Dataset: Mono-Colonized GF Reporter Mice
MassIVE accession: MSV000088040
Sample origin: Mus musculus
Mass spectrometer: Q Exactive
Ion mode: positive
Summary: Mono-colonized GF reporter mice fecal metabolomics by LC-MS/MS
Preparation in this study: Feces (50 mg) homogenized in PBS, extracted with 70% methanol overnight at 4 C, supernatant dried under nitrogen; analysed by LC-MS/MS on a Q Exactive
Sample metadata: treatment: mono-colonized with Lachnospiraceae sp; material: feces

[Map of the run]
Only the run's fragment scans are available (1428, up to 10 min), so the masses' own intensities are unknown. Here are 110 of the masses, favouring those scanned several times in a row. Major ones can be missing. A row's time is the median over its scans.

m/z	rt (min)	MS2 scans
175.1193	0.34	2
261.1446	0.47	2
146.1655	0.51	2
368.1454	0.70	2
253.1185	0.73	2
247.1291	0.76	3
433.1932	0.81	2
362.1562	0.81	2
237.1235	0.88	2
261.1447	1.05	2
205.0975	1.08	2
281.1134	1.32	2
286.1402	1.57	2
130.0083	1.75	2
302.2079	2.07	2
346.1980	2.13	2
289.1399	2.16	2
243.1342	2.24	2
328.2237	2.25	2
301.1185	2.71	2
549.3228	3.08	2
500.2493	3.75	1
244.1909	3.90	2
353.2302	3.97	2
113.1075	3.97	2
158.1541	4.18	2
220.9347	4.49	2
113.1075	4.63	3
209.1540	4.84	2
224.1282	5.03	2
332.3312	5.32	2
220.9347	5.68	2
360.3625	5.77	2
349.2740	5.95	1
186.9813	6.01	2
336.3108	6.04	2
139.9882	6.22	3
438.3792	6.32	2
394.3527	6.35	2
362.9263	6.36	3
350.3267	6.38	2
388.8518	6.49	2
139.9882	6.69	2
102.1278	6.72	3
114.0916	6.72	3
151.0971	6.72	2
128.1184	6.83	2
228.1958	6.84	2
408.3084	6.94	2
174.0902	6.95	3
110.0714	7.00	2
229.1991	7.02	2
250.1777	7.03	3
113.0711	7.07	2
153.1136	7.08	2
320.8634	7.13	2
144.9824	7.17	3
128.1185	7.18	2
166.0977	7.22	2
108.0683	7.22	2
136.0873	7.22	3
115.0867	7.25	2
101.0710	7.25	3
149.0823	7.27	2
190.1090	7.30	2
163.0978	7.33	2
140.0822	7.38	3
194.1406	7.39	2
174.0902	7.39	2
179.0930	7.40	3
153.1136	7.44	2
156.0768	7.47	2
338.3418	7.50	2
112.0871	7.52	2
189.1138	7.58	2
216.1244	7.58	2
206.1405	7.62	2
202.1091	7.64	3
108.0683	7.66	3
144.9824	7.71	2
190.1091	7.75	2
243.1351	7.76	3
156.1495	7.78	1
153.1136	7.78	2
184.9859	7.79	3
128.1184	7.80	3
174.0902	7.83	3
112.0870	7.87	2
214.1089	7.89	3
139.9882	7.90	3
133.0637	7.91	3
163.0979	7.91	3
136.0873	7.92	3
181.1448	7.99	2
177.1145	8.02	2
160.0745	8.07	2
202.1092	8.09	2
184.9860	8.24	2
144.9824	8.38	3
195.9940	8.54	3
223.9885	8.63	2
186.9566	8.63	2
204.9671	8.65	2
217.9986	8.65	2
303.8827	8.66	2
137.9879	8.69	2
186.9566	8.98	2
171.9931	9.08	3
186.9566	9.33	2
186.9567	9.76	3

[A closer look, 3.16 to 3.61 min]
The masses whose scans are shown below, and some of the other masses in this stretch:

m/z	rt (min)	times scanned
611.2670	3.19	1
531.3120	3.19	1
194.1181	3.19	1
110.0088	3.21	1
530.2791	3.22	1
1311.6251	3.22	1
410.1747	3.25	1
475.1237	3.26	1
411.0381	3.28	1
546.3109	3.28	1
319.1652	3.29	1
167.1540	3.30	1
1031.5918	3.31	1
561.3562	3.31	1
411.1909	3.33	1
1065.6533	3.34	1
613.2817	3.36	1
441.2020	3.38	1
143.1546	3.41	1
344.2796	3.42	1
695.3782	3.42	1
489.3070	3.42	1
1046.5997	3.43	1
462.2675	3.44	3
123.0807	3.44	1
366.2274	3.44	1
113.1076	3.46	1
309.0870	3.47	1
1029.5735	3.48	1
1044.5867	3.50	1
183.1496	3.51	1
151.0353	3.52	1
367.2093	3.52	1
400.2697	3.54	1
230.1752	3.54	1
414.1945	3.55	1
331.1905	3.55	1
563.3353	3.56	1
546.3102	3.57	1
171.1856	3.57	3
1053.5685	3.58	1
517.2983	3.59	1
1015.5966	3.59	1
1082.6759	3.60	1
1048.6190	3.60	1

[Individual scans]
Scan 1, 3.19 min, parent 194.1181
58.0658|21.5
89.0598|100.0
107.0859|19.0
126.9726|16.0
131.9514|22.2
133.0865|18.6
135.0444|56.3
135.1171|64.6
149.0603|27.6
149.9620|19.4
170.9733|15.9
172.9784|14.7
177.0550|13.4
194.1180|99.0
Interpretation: Ion formula probably C11H16NO2+. A better scan would help confirm this.
Peak assignments:
  58.0658: C3H8N+ (loss of C8H8O2)
  107.0859: C8H11+ (loss of C3H5NO2)
  135.0444: C8H7O2+ (loss of C3H9N)
  135.1171: C10H15+ (loss of CHNO2)
  149.0603: C9H9O2+ (loss of C2H7N)
  194.1180: C11H16NO2+ precursor

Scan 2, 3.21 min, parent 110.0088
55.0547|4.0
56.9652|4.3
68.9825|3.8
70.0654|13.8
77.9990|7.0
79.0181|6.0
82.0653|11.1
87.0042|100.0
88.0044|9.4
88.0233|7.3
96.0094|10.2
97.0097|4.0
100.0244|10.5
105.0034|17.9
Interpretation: Reads as magnesium adduct ion (MgC3H4NO2+).

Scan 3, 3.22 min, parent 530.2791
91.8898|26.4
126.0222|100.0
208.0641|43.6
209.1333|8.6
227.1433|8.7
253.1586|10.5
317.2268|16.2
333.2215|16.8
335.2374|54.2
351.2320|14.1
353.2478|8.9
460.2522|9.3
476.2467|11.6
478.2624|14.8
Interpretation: Ion formula probably C26H44NO8S+.
Peak assignments:
  126.0222: C2H8NO3S+
  208.0641: C7H14NO4S+
  209.1333: C16H17+
  227.1433: C16H19O+
  253.1586: C18H21O+
  317.2268: C24H29+
  333.2215: C24H29O+
  335.2374: C24H31O+
  351.2320: C24H31O2+
  353.2478: C24H33O2+
  476.2467: C26H38NO5S+ (loss of 3 H2O)

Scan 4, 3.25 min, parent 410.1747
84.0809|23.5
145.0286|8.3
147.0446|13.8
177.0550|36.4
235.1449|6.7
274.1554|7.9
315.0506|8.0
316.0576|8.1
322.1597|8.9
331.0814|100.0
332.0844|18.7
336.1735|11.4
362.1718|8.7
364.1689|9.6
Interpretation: Ion formula C19H28N3O5S+; adduct and structure open. A better scan would help confirm this.

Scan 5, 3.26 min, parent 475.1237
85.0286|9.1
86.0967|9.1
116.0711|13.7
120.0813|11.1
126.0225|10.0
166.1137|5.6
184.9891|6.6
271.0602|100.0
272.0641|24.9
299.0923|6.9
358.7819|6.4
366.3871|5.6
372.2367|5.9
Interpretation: Fragments with one fitting formula: 120.0813 C8H10N+, 116.0711 C5H10NO2+, 86.0967 C5H12N+, 85.0286 C4H5O2+. Formula: undetermined. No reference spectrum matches.

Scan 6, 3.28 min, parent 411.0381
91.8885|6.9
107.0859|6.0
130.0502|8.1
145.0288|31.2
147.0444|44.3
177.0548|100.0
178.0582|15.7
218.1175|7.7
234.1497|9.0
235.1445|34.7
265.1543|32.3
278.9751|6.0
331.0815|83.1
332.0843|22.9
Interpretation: Neutral losses: SO3 to 331.0815. Fragments with one fitting formula: 130.0502 C5H8NO3+, 107.0859 C8H11+. Ranked ion formulas (unconfirmed): C17H15O10S+ 0.23. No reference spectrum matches.

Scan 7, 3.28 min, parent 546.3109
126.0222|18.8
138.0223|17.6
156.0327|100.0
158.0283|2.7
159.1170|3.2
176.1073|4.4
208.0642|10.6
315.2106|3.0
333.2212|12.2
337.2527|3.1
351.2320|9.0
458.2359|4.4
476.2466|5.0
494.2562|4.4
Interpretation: Ion C27H48NO8S+, likely [M+H]+ of C27H47NO8S; structure open.
Peak assignments:
  126.0222: C2H8NO3S+
  138.0223: C3H8NO3S+
  156.0327: C3H10NO4S+
  176.1073: C11H14NO+
  208.0642: C7H14NO4S+
  333.2212: C24H29O+
  351.2320: C24H31O2+
  458.2359: C26H36NO4S+
  476.2466: C26H38NO5S+
  494.2562: C26H40NO6S+
Structure candidates for C27H47NO8S [M+H]+, most likely first:
  CC(CCC(=O)NC(CO)CS(=O)(=O)O)C1CCC2C3C(O)C(O)C4CC(O)CCC4(C)C3CCC12C (in silico), p=0.12
  CC(CCC(=O)NC(CO)CS(=O)(=O)O)C1CCC2C3C(O)CC4CC(O)CCC4(C)C3CC(O)C12C, p=0.04
  something else, p=0.84

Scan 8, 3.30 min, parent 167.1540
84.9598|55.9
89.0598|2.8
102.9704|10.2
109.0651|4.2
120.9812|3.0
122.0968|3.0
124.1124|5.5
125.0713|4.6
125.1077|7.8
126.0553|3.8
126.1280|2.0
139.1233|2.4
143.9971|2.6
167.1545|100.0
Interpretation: Ion formula probably C10H19N2+. This spectrum alone may not be enough to confirm it.

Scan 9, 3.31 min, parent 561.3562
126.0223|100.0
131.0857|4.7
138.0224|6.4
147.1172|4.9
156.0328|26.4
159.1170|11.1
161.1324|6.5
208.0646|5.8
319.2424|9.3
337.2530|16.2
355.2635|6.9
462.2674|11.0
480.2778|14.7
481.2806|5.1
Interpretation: Ion C28H53N2O7S+, likely [M+NH4]+ of C28H49NO7S; structure open. A better scan would help confirm this.
Peak assignments:
  126.0223: C2H8NO3S+
  131.0857: C10H11+
  138.0224: C3H8NO3S+
  147.1172: C11H15+
  156.0328: C3H10NO4S+
  159.1170: C12H15+
  161.1324: C12H17+
  208.0646: C7H14NO4S+
  319.2424: C16H35N2O2S+
  337.2530: C16H37N2O3S+
  462.2674: C26H40NO4S+
  480.2778: C26H42NO5S+
Structure candidates for C28H49NO7S [M+NH4]+, most likely first:
  CCC1C(O)C2C3CCC(C(C)CCC(=O)NCCS(=O)(=O)O)C3(C)CC(O)C2C2(C)CCC(O)CC12, p=0.15
  CCOC1CC2CC(O)CCC2(C)C2CC(O)C3(C)C(C(C)CCC(=O)NCCS(=O)(=O)O)CCC3C12 (in silico), p=0.04
  CCOC1CCC2(C)C(C1)CC(O)C1C2CC(O)C2(C)C(C(C)CCC(=O)NCCS(=O)(=O)O)CCC12 (in silico), p=0.04
  something else, p=0.77

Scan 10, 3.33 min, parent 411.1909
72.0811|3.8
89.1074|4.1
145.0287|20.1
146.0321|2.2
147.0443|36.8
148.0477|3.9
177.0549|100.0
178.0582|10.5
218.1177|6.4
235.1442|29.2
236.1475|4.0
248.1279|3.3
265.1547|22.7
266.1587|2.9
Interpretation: Likely COc1cc(C=CC(=O)NCCCCNC(=O)C=Cc2ccc(O)cc2)ccc1O (C23H26N2O5, [M+H]+). Likely class: Cinnamic acids and derivatives.
Peak assignments:
  89.1074: C4H13N2+
  145.0287: C9H5O2+
  147.0443: C9H7O2+ coumaroyl acylium
  177.0549: C10H9O3+ feruloyl acylium
  218.1177: C13H16NO2+ from *CCCCNC(=O)C=Cc1ccc(O)cc1
  235.1442: C13H19N2O2+ from *NCCCCNC(=O)C=Cc1ccc(O)cc1
  265.1547: C14H21N2O3+ (loss of C9H6O2)
Structure candidates for C23H26N2O5 [M+H]+, most likely first:
  COc1cc(C=CC(=O)NCCCCNC(=O)C=Cc2ccc(O)cc2)ccc1O, p=0.72
  Coumaroyl feruloylputrescine, COc1cc(C=CC(=O)N(CCCCN)C(=O)C=Cc2ccc(O)cc2)ccc1O, p=0.04
  something else, p=0.24

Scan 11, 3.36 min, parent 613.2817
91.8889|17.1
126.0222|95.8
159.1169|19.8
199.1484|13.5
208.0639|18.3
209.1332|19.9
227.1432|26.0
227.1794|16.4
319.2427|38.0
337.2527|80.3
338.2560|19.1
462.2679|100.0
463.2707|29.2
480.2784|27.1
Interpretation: Ion formula C26H49N2O10S2+; adduct and structure open. Likely class: Steroids and steroid derivatives.
Peak assignments:
  126.0222: C2H8NO3S+
  159.1169: C12H15+
  199.1484: C15H19+
  208.0639: C7H14NO4S+
  209.1332: C16H17+
  227.1432: C16H19O+
  227.1794: C17H23+

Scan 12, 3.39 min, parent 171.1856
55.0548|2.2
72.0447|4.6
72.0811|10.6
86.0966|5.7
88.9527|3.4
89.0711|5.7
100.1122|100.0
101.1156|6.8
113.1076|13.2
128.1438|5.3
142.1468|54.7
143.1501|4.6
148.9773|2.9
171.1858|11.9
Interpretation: Ion C10H23N2+, likely [M+H]+ of C10H22N2; structure open.
Peak assignments:
  72.0811: C4H10N+ (loss of C6H13N)
  86.0966: C5H12N+ (loss of C5H11N)
  100.1122: C6H14N+ (loss of C4H9N)
  113.1076: C6H13N2+ (loss of C4H10)
  128.1438: C8H18N+ (loss of C2H5N)
  171.1858: C10H23N2+ precursor
Structure candidates for C10H22N2 [M+H]+, most likely first:
  N,N,N',N'-tetraethylethene-1,2-diamine, CCN(C=CN(CC)CC)CC, p=0.17
  something else, p=0.83

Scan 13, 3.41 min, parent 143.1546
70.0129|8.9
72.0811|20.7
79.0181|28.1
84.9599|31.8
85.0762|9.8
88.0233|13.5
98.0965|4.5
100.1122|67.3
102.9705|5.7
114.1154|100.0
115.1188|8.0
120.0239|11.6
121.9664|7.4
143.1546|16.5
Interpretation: Ion C8H19N2+, likely [M+H]+ of C8H18N2; structure open.
Peak assignments:
  72.0811: C4H10N+ (loss of C4H9N)
  85.0762: C4H9N2+ (loss of C4H10)
  98.0965: C6H12N+ (loss of C2H7N)
  100.1122: C6H14N+ (loss of C2H5N)
  143.1546: C8H19N2+ precursor

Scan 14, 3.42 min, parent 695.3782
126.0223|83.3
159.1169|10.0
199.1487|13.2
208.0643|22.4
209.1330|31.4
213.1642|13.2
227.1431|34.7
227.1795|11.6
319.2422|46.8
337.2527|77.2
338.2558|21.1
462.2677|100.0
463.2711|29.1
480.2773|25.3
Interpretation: Ion formula C32H59N2O12S+; adduct and structure open.
Peak assignments:
  126.0223: C2H8NO3S+
  159.1169: C12H15+
  199.1487: C15H19+
  208.0643: C7H14NO4S+
  213.1642: C16H21+
  227.1431: C16H19O+
  227.1795: C17H23+

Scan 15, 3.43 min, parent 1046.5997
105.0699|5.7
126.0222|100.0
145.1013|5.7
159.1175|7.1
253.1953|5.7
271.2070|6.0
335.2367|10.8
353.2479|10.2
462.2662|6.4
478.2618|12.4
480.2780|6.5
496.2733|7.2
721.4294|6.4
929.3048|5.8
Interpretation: Fragments with one fitting formula: 159.1175 C12H15+, 145.1013 C11H13+, 105.0699 C8H9+. Formula: undetermined. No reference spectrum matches.

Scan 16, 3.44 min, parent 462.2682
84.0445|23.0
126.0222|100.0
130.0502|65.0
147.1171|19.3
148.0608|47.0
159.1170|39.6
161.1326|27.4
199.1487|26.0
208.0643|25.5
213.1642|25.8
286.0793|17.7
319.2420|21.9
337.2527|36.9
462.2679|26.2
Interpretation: Ion formula probably C26H40NO4S+.
Peak assignments:
  84.0445: C4H6NO+
  126.0222: C2H8NO3S+
  130.0502: C5H8NO3+
  147.1171: C11H15+
  148.0608: C5H10NO4+
  159.1170: C12H15+
  161.1326: C12H17+
  199.1487: C15H19+
  208.0643: C7H14NO4S+
  213.1642: C16H21+
  319.2420: C24H31+
  337.2527: C24H33O+ (loss of C2H7NO3S)
  462.2679: C26H40NO4S+ precursor

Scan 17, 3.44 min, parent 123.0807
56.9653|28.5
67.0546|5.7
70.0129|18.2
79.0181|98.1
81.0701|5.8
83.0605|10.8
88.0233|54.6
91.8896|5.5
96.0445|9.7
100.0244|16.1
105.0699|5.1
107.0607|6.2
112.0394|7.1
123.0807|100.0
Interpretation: Ion C8H11O+, likely [M+H]+ of C8H10O; structure open.

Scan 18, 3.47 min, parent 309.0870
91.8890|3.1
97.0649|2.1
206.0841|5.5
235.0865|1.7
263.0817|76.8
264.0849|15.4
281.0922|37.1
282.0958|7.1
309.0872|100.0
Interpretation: Likely Flazin, O=C(O)c1cc2c([nH]c3ccccc32)c(-c2ccc(CO)o2)n1 (C17H12N2O4, [M+H]+).
Peak assignments:
  263.0817: C16H11N2O2+ (loss of CH2O2)
  281.0922: C16H13N2O3+ (loss of CO)
  309.0872: C17H13N2O4+ precursor
Structure candidates for C17H12N2O4 [M+H]+, most likely first:
  Flazin, O=C(O)c1cc2c([nH]c3ccccc32)c(-c2ccc(CO)o2)n1, p=0.74
  something else, p=0.26

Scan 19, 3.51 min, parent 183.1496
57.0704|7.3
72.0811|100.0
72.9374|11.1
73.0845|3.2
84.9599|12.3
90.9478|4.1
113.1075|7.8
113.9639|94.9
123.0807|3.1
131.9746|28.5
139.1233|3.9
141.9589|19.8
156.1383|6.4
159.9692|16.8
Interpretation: Ion C10H19N2O+, likely [M+H]+ of C10H18N2O; structure open. Much of the strong signal is not assigned to this ion.

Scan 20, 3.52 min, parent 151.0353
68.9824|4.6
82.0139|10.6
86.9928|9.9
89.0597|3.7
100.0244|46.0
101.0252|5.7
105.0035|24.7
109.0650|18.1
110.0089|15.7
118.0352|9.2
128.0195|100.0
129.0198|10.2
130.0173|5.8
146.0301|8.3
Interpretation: Reads as magnesium adduct ion (MgC5H7N2O2+).

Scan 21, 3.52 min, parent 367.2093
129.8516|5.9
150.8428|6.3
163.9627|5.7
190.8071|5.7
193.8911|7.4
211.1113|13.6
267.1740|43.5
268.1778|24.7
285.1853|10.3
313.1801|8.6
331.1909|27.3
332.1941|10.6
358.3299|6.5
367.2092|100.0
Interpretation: Ion formula C18H32NaO6+; adduct and structure open. A better scan would help confirm this.

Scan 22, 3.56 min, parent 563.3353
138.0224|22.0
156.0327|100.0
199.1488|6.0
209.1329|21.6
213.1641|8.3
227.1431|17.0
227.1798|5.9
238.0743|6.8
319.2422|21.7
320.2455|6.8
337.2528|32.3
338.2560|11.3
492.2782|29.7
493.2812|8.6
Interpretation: Likely CC(CCC(=O)NC(CO)CS(=O)(=O)O)C1CCC2C3C(O)CC4CC(O)CCC4(C)C3CC(O)C12C (C27H47NO8S, [M+NH4]+). Likely class: Steroids and steroid derivatives.
Peak assignments:
  138.0224: C3H8NO3S+
  156.0327: C3H10NO4S+
  199.1488: C15H19+
  213.1641: C16H21+
  227.1431: C16H19O+
  227.1798: C17H23+
  238.0743: C8H16NO5S+ from *C(C)CCC(=O)NC(CO)CS(=O)(=O)O
  492.2782: C27H42NO5S+
Structure candidates for C27H47NO8S [M+NH4]+, most likely first:
  CC(CCC(=O)NC(CO)CS(=O)(=O)O)C1CCC2C3C(O)CC4CC(O)CCC4(C)C3CC(O)C12C, p=0.70
  something else, p=0.30

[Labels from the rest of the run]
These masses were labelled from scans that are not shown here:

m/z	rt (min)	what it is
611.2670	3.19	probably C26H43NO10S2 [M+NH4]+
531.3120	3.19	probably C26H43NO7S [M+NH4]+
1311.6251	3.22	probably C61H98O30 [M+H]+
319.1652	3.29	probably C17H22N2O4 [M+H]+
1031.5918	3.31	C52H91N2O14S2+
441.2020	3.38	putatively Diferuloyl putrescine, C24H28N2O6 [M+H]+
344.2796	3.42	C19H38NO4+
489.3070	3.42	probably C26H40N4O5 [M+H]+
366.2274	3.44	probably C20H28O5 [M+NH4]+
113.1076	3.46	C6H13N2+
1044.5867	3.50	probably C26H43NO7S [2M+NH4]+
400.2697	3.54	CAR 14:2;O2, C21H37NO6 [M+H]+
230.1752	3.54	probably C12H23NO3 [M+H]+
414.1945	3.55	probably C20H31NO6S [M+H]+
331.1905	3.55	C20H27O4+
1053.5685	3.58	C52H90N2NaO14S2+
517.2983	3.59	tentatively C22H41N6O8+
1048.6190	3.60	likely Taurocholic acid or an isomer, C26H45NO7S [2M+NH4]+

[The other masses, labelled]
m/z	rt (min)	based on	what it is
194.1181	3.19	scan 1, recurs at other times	tentatively C11H16NO2+ (perhaps background, or a peak's tail)
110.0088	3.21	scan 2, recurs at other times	probably a magnesium adduct ion (perhaps background, or a peak's tail)
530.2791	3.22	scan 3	tentatively C26H44NO8S+
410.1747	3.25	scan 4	probably C19H28N3O5S+
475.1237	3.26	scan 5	unknown
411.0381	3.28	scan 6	unknown
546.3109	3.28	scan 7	probably C27H47NO8S [M+H]+
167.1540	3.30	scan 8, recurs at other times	tentatively C10H19N2+ (perhaps background, or a peak's tail)
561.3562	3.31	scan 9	probably C28H49NO7S [M+NH4]+
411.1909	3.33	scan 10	likely COc1cc(C=CC(=O)NCCCCNC(=O)C=Cc2ccc(O)cc2)ccc1O, C23H26N2O5 [M+H]+
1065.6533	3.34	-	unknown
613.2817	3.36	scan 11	C26H49N2O10S2+
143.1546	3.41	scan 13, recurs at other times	probably C8H18N2 [M+H]+ (perhaps background, or a peak's tail)
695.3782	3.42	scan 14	C32H59N2O12S+
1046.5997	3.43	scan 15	unknown
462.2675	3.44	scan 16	tentatively C26H40NO4S+
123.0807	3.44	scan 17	probably C8H10O [M+H]+
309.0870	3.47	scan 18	likely Flazin, C17H12N2O4 [M+H]+
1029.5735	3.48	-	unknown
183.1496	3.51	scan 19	probably C10H18N2O [M+H]+ (the spectrum may be mixed)
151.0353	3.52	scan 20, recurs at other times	probably a magnesium adduct ion (perhaps background, or a peak's tail)
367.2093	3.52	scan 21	probably C18H32NaO6+
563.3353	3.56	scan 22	likely CC(CCC(=O)NC(CO)CS(=O)(=O)O)C1CCC2C3C(O)CC4CC(O)CCC4(C)C3CC(O)C12C, C27H47NO8S [M+NH4]+
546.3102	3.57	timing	probably [M+H]+ of the molecule that gives 563.3353 (C27H47NO8S)
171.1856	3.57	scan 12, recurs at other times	probably C10H22N2 [M+H]+ (perhaps background, or a peak's tail)
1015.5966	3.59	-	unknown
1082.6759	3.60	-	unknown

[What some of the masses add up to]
- At 3.56 min, 2 masses probably come from one molecule, likely CC(CCC(=O)NC(CO)CS(=O)(=O)O)C1CCC2C3C(O)CC4CC(O)CCC4(C)C3CC(O)C12C (C27H47NO8S): 563.3353 [M+NH4]+ and 546.3102 [M+H]+.